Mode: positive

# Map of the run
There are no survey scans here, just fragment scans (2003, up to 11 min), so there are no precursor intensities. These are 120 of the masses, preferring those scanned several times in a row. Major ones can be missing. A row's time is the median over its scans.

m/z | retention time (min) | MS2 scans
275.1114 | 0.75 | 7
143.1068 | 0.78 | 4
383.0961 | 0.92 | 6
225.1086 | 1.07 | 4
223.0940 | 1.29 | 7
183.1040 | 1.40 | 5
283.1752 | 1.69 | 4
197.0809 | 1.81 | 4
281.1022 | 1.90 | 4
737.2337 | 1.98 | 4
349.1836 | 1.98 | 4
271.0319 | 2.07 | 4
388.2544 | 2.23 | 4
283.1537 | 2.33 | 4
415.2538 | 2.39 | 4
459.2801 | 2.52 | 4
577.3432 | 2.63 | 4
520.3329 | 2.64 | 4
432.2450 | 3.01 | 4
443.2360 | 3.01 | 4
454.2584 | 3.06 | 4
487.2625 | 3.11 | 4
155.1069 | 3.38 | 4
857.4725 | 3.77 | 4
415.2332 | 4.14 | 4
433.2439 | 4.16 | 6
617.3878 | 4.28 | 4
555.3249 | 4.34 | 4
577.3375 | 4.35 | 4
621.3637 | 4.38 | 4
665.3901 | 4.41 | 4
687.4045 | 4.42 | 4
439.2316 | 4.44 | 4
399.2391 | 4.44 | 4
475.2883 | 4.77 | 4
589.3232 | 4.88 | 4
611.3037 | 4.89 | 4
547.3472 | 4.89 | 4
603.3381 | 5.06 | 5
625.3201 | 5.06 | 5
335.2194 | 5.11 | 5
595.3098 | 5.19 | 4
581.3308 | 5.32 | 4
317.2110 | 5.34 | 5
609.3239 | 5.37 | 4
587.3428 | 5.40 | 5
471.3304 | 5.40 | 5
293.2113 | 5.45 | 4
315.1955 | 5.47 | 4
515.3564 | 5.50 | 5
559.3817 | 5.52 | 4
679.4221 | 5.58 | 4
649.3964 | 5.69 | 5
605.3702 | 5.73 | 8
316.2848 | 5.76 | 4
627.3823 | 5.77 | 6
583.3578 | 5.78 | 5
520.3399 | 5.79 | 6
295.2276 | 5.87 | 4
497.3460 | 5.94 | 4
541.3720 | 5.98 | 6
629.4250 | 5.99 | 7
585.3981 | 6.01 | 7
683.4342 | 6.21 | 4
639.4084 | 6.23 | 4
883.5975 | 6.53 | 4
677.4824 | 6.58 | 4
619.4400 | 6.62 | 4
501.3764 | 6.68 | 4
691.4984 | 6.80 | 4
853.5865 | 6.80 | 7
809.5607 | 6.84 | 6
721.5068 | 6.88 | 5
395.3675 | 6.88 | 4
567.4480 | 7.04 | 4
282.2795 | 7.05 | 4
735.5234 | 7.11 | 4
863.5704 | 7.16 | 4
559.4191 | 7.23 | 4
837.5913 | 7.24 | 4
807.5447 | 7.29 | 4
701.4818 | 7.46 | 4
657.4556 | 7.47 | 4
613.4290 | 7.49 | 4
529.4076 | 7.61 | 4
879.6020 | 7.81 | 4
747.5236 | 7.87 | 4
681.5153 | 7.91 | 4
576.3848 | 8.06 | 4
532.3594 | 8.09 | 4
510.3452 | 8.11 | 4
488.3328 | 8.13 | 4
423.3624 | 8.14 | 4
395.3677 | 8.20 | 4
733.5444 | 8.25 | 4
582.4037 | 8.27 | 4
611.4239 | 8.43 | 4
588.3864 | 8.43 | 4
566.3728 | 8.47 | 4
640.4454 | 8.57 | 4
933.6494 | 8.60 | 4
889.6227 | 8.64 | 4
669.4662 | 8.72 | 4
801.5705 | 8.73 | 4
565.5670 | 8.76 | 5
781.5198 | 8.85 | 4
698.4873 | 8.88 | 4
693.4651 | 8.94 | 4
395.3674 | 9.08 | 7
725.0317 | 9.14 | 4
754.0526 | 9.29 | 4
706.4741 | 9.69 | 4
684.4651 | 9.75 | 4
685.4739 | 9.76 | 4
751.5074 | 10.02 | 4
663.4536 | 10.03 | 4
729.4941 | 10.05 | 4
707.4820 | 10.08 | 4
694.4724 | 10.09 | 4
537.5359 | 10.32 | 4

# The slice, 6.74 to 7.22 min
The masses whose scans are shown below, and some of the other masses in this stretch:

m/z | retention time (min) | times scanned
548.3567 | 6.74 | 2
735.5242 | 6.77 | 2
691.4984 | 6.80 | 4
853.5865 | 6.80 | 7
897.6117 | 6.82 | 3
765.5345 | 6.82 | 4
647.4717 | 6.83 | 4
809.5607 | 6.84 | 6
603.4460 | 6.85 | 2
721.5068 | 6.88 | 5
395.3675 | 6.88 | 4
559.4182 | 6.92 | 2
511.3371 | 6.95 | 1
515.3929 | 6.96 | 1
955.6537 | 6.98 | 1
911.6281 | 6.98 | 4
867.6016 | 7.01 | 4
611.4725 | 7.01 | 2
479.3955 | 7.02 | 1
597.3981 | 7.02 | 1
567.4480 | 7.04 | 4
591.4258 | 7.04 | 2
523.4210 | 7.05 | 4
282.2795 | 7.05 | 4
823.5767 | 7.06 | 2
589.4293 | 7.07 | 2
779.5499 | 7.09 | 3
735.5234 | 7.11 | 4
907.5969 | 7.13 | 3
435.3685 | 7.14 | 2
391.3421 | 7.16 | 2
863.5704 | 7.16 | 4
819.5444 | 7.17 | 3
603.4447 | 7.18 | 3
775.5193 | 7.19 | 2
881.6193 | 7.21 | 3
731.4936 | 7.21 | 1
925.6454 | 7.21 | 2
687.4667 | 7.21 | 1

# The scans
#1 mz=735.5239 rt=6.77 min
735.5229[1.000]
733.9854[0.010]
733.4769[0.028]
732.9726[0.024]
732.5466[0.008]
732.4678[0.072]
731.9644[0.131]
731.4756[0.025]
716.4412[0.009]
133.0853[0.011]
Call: Ion formula probably C37H76NaO12+. This ion alone may not settle the call.

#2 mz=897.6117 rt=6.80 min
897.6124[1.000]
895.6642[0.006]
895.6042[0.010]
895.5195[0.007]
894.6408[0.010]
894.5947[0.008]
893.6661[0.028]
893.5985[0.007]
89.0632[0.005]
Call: Ion formula probably C44H90NaO16+. This ion alone may not settle the call.

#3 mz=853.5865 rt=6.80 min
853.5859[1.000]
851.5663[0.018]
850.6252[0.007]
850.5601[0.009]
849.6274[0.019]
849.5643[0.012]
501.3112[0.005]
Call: Ion formula probably C42H86NaO15+. This ion alone may not settle the call.

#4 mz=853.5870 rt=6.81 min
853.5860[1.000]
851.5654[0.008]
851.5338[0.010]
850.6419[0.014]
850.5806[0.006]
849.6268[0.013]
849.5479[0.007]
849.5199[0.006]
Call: Ion formula probably C42H86NaO15+. This ion alone may not settle the call.

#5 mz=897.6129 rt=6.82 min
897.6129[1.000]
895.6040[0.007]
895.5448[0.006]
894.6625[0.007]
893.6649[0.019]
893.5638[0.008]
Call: Ion formula probably C44H90NaO16+. This ion alone may not settle the call.

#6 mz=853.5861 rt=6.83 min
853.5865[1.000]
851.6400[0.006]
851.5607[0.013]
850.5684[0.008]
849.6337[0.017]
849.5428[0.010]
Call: Ion formula probably C42H86NaO15+. This ion alone may not settle the call.

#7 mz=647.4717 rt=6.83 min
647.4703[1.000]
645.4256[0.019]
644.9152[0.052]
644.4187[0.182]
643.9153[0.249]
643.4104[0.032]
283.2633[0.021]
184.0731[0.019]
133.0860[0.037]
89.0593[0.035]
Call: Low-mass fragments fit 133.0860 C6H13O3+, 89.0593 C4H9O2+.

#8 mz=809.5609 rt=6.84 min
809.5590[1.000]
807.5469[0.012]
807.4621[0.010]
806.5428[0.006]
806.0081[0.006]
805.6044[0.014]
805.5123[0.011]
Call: Ion formula probably C43H83KN2O7P+. This ion alone may not settle the call.

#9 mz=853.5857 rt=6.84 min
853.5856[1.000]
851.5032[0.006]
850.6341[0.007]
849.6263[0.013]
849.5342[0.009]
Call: Ion formula probably C42H86NaO15+. This ion alone may not settle the call.

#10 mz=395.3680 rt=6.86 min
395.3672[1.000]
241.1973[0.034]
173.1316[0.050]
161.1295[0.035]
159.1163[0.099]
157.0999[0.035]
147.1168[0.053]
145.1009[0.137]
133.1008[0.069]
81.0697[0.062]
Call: Ion formula probably C29H47+. Estimated probability 0.88. Likely class: Steroids and steroid derivatives.
Annotated peaks: 81.0697 C6H9+; 133.1008 C10H13+; 145.1009 C11H13+; 147.1168 C11H15+; 157.0999 C12H13+; 159.1163 C12H15+; 173.1316 C13H17+; 395.3672 C29H47+ (precursor)
Chance of each structure: Ikshusterol, CCC(CCC(C)C1CCC2C3C(O)C=C4CC(O)CCC4(C)C3CCC12C)C(C)C as [M+H-2H2O]+ 0.19; Stigmast-4-ene-3,6-diol, CCC(CCC(C)C1CCC2C3CC(O)C4=CC(O)CCC4(C)C3CCC12C)C(C)C as [M+H-2H2O]+ 0.04; CCC(CCC(C)C1CCC2C3C=CC4=CC=CCC4(C)C3CCC12C)C(C)C as [M+H]+ 0.04; something else 0.73

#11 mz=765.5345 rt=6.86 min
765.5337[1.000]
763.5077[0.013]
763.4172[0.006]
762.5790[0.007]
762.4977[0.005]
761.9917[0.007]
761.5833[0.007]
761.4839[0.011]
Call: Ion formula probably C38H78NaO13+. This ion alone may not settle the call.

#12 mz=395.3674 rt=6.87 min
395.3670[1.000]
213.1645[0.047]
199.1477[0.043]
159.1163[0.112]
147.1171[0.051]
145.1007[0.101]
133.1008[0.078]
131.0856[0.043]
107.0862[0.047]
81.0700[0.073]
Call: Ion formula probably C29H47+. Estimated probability 0.88. Likely class: Steroids and steroid derivatives.
Annotated peaks: 81.0700 C6H9+; 107.0862 C8H11+; 131.0856 C10H11+; 133.1008 C10H13+; 145.1007 C11H13+; 147.1171 C11H15+; 159.1163 C12H15+; 199.1477 C15H19+ (C14H28 lost); 395.3670 C29H47+ (precursor)
Chance of each structure: Ikshusterol, CCC(CCC(C)C1CCC2C3C(O)C=C4CC(O)CCC4(C)C3CCC12C)C(C)C as [M+H-2H2O]+ 0.19; Stigmast-4-ene-3,6-diol, CCC(CCC(C)C1CCC2C3CC(O)C4=CC(O)CCC4(C)C3CCC12C)C(C)C as [M+H-2H2O]+ 0.04; CCC(CCC(C)C1CCC2C3C=CC4=CC=CCC4(C)C3CCC12C)C(C)C as [M+H]+ 0.04; something else 0.73

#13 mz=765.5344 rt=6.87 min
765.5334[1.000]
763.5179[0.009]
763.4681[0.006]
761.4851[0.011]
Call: Ion formula probably C38H78NaO13+. This ion alone may not settle the call.

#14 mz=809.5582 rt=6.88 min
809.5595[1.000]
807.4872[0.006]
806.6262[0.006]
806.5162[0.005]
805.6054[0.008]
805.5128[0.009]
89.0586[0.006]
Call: Ion formula probably C43H83KN2O7P+. This ion alone may not settle the call.

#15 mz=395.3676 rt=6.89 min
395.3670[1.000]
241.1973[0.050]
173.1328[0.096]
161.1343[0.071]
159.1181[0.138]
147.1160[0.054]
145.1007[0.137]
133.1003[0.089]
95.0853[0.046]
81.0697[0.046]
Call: Ion formula probably C29H47+.

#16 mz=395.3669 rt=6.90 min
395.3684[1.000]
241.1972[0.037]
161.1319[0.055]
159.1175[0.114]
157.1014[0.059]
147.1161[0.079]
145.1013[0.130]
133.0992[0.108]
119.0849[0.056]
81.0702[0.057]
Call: The ion is C29H47+. This scan alone may not settle the call. Estimated probability 0.93.
Annotated peaks: 81.0702 C6H9+; 119.0849 C9H11+; 145.1013 C11H13+; 147.1161 C11H15+; 157.1014 C12H13+; 159.1175 C12H15+; 161.1319 C12H17+; 395.3684 C29H47+ (precursor)

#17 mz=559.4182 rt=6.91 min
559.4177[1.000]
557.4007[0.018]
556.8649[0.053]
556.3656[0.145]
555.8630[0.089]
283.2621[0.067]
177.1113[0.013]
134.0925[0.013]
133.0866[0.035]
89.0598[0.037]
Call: Low-mass fragments fit 89.0598 C4H9O2+. Often a marker: 89.0598 (polyethylene glycol unit); isomers are possible.

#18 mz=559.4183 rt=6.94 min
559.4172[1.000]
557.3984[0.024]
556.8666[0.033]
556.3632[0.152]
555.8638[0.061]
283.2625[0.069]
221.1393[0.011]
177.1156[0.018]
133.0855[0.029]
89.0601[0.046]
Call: Low-mass fragments fit 133.0855 C6H13O3+, 89.0601 C4H9O2+. Often a marker: 133.0855 (polyethylene glycol unit), 89.0601 (polyethylene glycol unit); isomers are possible.

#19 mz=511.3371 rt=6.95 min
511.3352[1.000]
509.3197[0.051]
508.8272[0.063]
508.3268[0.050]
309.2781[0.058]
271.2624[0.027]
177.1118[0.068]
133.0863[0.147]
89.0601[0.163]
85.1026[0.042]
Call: Tentative formulas, best first: C27H47N2O7+ 0.15. Low-mass fragments fit 133.0863 C6H13O3+, 89.0601 C4H9O2+. Often a marker: 133.0863 (polyethylene glycol unit), 89.0601 (polyethylene glycol unit); isomers are possible.

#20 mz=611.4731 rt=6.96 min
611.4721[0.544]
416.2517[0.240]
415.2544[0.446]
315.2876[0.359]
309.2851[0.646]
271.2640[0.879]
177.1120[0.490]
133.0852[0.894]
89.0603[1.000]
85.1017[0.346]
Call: C32H67O10+; most likely C32H66O10 as [M+H]+. No structure assigned.

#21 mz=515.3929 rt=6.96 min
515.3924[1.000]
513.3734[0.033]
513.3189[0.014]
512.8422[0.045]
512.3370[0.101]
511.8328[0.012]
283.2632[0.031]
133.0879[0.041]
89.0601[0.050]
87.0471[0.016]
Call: Low-mass fragments fit 89.0601 C4H9O2+. Often a marker: 89.0601 (polyethylene glycol unit); isomers are possible.

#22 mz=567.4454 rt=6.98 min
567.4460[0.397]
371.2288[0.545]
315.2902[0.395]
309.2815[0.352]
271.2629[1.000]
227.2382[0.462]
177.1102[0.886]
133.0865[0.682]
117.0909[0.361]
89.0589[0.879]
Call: Ion formula probably C30H63O9+. This scan alone may not settle the call.

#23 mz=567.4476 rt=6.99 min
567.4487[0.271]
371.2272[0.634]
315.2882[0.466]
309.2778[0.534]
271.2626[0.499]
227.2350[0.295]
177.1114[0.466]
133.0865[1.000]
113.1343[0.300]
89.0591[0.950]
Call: C30H63O9+; most likely C30H62O9 as [M+H]+. No structure assigned. This scan alone may not settle the call. Estimated probability 0.77.
Annotated peaks: 89.0591 C4H9O2+; 133.0865 C6H13O3+; 177.1114 C8H17O4+; 271.2626 C17H35O2+; 309.2778 C20H37O2+; 315.2882 C19H39O3+; 371.2272 C16H35O9+ (C14H28 lost); 567.4487 C30H63O9+ (precursor)
Chance of each structure for C30H62O9 [M+H]+: CCCCCCCCCCCCCCOCCOCCOCCOCCOCCOCCOCCOCCO 0.32; something else 0.68

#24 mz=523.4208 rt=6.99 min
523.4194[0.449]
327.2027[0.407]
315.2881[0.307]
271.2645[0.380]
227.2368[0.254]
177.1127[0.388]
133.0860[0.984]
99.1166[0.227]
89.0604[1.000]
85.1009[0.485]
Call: C28H59O8+; most likely C28H58O8 as [M+H]+. No structure assigned. This scan alone may not settle the call. Estimated probability 0.72.
Annotated peaks: 85.1009 C6H13+; 99.1166 C7H15+; 227.2368 C15H31O+; 315.2881 C19H39O3+; 523.4194 C28H59O8+ (precursor)
Chance of each structure for C28H58O8 [M+H]+: CCCCCCCCCCCCCCOCCOCCOCCOCCOCCOCCOCCO 0.28; something else 0.72

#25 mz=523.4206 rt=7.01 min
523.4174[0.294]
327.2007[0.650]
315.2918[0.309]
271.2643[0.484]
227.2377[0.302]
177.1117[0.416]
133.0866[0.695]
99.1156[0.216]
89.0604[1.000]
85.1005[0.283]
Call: C28H59O8+; most likely C28H58O8 as [M+H]+. No structure assigned. This scan alone may not settle the call. Estimated probability 0.74.
Annotated peaks: 85.1005 C6H13+; 327.2007 C14H31O8+ (C14H28 lost); 523.4174 C28H59O8+ (precursor)
Chance of each structure for C28H58O8 [M+H]+: CCCCCCCCCCCCCCOCCOCCOCCOCCOCCOCCOCCO 0.28; something else 0.72

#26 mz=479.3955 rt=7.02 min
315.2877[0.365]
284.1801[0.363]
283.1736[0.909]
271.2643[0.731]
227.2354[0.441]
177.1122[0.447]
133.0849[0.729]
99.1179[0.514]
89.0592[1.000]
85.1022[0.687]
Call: Ion formula probably C26H55O7+. This scan alone may not settle the call.

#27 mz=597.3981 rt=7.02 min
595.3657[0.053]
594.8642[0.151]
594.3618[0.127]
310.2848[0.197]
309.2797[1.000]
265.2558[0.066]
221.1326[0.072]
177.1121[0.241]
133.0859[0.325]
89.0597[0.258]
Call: Low-mass fragments fit 133.0859 C6H13O3+, 89.0597 C4H9O2+. Often a marker: 133.0859 (polyethylene glycol unit), 89.0597 (polyethylene glycol unit); isomers are possible.

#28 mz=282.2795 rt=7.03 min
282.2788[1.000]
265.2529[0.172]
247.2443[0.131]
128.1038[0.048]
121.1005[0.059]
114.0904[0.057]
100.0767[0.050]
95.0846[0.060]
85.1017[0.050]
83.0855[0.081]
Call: C18H36NO+; most likely C18H35NO as [M+H]+. No structure assigned. Estimated probability 0.92. Likely class: Fatty Acyls.
Annotated peaks: 83.0855 C6H11+ (C12H25NO lost); 85.1017 C6H13+ (C12H23NO lost); 95.0846 C7H11+ (C11H25NO lost); 114.0904 C6H12NO+ (C12H24 lost); 121.1005 C9H13+; 265.2529 C18H33O+ (NH3 lost); 282.2788 C18H36NO+ (precursor)

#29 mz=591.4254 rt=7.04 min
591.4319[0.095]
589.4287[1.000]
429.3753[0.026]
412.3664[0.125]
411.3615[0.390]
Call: C35H59O7+; most likely C35H58O7 as [M+H]+. No structure assigned. Much of the strong signal is not assigned to this ion.

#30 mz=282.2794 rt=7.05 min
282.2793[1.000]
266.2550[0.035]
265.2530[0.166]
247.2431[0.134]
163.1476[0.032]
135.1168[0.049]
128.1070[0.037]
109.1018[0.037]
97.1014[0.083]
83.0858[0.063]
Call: Tentatively the lipid FA 18:1 amide (C18H35NO, [M+H]+). Estimated probability 0.57.
Annotated peaks: 83.0858 C6H11+ (C12H25NO lost); 97.1014 C7H13+ (C11H23NO lost); 109.1018 C8H13+ (C10H23NO lost); 128.1070 C7H14NO+ (C11H22 lost); 135.1168 C10H15+; 265.2530 C18H33O+ (NH3 lost); 282.2793 C18H36NO+ (precursor)

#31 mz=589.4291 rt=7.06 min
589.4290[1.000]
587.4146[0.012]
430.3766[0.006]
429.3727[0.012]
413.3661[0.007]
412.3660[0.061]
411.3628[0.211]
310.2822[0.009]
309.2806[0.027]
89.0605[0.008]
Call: Appears at about the same time as scan 23, and the two masses fit one molecule, C30H62O9, as [M+H]+ there and [M+Na]+ here. The ion is then C30H62NaO9+.

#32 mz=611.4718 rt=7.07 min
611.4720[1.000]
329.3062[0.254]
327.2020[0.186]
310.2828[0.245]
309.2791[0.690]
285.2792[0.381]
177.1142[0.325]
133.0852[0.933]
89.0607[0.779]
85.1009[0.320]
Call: [M+H]+ of C32H66O10; a weak lead is CCCCCCCCCCCCCCOCCOCCOCCOCCOCCOCCOCCOCCOCCO or something close to it. Estimated probability 0.68. Likely class: Organooxygen compounds.
Annotated peaks: 85.1009 C6H13+; 133.0852 C6H13O3+; 285.2792 C18H37O2+; 309.2791 C20H37O2+; 327.2020 C14H31O8+; 611.4720 C32H67O10+ (precursor)

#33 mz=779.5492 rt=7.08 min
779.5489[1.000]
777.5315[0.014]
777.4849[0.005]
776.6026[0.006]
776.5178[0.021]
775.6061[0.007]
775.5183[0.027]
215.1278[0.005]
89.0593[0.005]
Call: Ion formula probably C39H80NaO13+. This ion alone may not settle the call.

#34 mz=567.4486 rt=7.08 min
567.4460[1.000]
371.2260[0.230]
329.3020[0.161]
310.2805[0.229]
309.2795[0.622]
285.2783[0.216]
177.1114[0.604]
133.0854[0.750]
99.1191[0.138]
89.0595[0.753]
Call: C30H63O9+; most likely C30H62O9 as [M+H]+. No structure assigned. Estimated probability 0.95. Likely class: Organooxygen compounds.
Annotated peaks: 89.0595 C4H9O2+; 133.0854 C6H13O3+; 177.1114 C8H17O4+; 285.2783 C18H37O2+; 309.2795 C20H37O2+; 371.2260 C16H35O9+ (C14H28 lost); 567.4460 C30H63O9+ (precursor)
Chance of each structure for C30H62O9 [M+H]+: CCCCCCCCCCCCCCOCCOCCOCCOCCOCCOCCOCCOCCO 0.43; something else 0.57

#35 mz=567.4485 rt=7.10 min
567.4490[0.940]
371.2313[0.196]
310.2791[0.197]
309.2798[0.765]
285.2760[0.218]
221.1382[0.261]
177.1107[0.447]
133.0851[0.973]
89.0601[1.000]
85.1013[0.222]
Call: C30H63O9+; most likely C30H62O9 as [M+H]+. No structure assigned. Estimated probability 0.96. Likely class: Organooxygen compounds.
Annotated peaks: 85.1013 C6H13+; 89.0601 C4H9O2+; 133.0851 C6H13O3+; 221.1382 C10H21O5+; 567.4490 C30H63O9+ (precursor)
Chance of each structure for C30H62O9 [M+H]+: CCCCCCCCCCCCCCOCCOCCOCCOCCOCCOCCOCCOCCO 0.43; something else 0.57

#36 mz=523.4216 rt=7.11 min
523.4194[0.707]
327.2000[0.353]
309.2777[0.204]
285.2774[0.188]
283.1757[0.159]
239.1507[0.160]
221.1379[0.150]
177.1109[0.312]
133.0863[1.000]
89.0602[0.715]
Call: C28H59O8+; most likely C28H58O8 as [M+H]+. No structure assigned. Estimated probability 0.92. Likely class: Organooxygen compounds.
Annotated peaks: 283.1757 C12H27O7+; 285.2774 C18H37O2+; 327.2000 C14H31O8+ (C14H28 lost); 523.4194 C28H59O8+ (precursor)
Chance of each structure for C28H58O8 [M+H]+: CCCCCCCCCCCCCCOCCOCCOCCOCCOCCOCCOCCO 0.45; something else 0.55

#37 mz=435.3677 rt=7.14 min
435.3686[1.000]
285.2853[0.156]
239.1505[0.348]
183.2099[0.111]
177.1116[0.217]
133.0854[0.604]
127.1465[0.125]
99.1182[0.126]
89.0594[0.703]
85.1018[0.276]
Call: C24H51O6+; most likely C24H50O6 as [M+H]+. No structure assigned. This scan alone may not settle the call. Estimated probability 0.78.
Annotated peaks: 85.1018 C6H13+; 183.2099 C13H27+; 435.3686 C24H51O6+ (precursor)
Chance of each structure for C24H50O6 [M+H]+: CCCCCCCCCCCCCCOCCOCCOCCOCCOCCO 0.34; CCCCCCCCOCCOCCOCCOCCOCCOCCCCCC 0.17; CCCCCCCCCCOCCOCCOCCOCCOCCOCCCC 0.05; CCCCCCCOCCOCCOCCOCCOCCOCCCCCCC 0.04; something else 0.40

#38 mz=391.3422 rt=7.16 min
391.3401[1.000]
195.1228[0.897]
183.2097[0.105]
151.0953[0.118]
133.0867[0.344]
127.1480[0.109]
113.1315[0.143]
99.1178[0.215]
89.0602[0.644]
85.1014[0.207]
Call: C22H47O5+; most likely C22H46O5 as [M+H]+. No structure assigned. Estimated probability 0.95. Likely class: Organooxygen compounds.
Annotated peaks: 85.1014 C6H13+; 113.1315 C8H17+; 127.1480 C9H19+; 151.0953 C6H15O4+; 183.2097 C13H27+; 195.1228 C8H19O5+ (C14H28 lost); 391.3401 C22H47O5+ (precursor)
Chance of each structure for C22H46O5 [M+H]+: 2-[2-[2-(2-tetradecoxyethoxy)ethoxy]ethoxy]ethanol, CCCCCCCCCCCCCCOCCOCCOCCOCCO 0.48; something else 0.52

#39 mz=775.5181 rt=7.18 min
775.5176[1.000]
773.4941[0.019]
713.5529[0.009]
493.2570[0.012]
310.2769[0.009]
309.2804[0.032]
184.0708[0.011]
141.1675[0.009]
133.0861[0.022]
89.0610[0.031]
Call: Low-mass fragments fit 133.0861 C6H13O3+. Often a marker: 133.0861 (polyethylene glycol unit); isomers are possible.

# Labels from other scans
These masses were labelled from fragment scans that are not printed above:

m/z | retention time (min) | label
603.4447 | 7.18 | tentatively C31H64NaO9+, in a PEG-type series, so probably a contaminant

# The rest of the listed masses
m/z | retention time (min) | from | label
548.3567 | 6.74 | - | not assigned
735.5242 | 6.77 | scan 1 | tentatively C37H76NaO12+, in a PEG-type series, so probably a contaminant
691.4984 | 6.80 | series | probably an ethoxylated polymer, one of a series 44.026 Da apart in neutral mass
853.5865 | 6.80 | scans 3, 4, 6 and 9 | tentatively C42H86NaO15+, in a PEG-type series, so probably a contaminant
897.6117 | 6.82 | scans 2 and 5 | tentatively C44H90NaO16+, in a PEG-type series, so probably a contaminant
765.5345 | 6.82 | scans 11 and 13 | tentatively C38H78NaO13+, in a PEG-type series, so probably a contaminant
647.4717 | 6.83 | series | probably an ethoxylated polymer, one of a series 44.026 Da apart in neutral mass
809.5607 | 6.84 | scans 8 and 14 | tentatively C43H83KN2O7P+
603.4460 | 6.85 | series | probably an ethoxylated polymer, one of a series 44.026 Da apart in neutral mass
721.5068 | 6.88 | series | probably an ethoxylated polymer, one of a series 44.026 Da apart in neutral mass
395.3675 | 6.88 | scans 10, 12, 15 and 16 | tentatively C29H47+
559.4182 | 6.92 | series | probably an ethoxylated polymer, one of a series 44.026 Da apart in neutral mass
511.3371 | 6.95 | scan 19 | not assigned
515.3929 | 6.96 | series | probably an ethoxylated polymer, one of a series 44.026 Da apart in neutral mass
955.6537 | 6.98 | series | probably an ethoxylated polymer, one of a series 44.026 Da apart in neutral mass
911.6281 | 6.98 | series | probably an ethoxylated polymer, one of a series 44.026 Da apart in neutral mass
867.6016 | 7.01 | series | probably an ethoxylated polymer, one of a series 44.026 Da apart in neutral mass
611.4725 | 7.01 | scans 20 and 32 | tentatively CCCCCCCCCCCCCCOCCOCCOCCOCCOCCOCCOCCOCCOCCO or an isomer, C32H66O10 [M+H]+, usually a lab contaminant
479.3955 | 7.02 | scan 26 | tentatively C26H55O7+, in a PEG-type series, so probably a contaminant
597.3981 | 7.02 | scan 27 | not assigned
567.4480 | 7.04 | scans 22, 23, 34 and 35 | probably C30H62O9 [M+H]+, in a PEG-type series, so probably a contaminant
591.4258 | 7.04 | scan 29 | probably C35H58O7 [M+H]+ (the spectrum may be mixed)
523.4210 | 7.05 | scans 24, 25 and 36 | probably C28H58O8 [M+H]+, in a PEG-type series, so probably a contaminant
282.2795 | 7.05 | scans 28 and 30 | tentatively FA 18:1 amide, C18H35NO [M+H]+, usually a lab contaminant
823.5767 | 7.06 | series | probably an ethoxylated polymer, one of a series 44.026 Da apart in neutral mass
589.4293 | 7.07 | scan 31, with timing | probably [M+Na]+ of the molecule that gives 567.4480 (C30H62O9), in a PEG-type series, so probably a contaminant
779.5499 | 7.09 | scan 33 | tentatively C39H80NaO13+, in a PEG-type series, so probably a contaminant
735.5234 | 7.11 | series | probably an ethoxylated polymer, one of a series 44.026 Da apart in neutral mass
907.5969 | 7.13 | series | probably an ethoxylated polymer, one of a series 44.026 Da apart in neutral mass
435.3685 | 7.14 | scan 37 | probably C24H50O6 [M+H]+, in a PEG-type series, so probably a contaminant
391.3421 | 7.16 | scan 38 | probably C22H46O5 [M+H]+, in a PEG-type series, so probably a contaminant
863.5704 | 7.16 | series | probably an ethoxylated polymer, one of a series 44.026 Da apart in neutral mass
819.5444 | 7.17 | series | probably an ethoxylated polymer, one of a series 44.026 Da apart in neutral mass
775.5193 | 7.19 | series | probably an ethoxylated polymer, one of a series 44.026 Da apart in neutral mass
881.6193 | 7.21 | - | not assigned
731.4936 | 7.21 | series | probably an ethoxylated polymer, one of a series 44.026 Da apart in neutral mass
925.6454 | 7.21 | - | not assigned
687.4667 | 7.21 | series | probably an ethoxylated polymer, one of a series 44.026 Da apart in neutral mass

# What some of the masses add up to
- At 7.04 min, 2 masses probably come from one molecule, C30H62O9, in a PEG-type series, so probably a contaminant: 567.4480 [M+H]+ and 589.4293 [M+Na]+.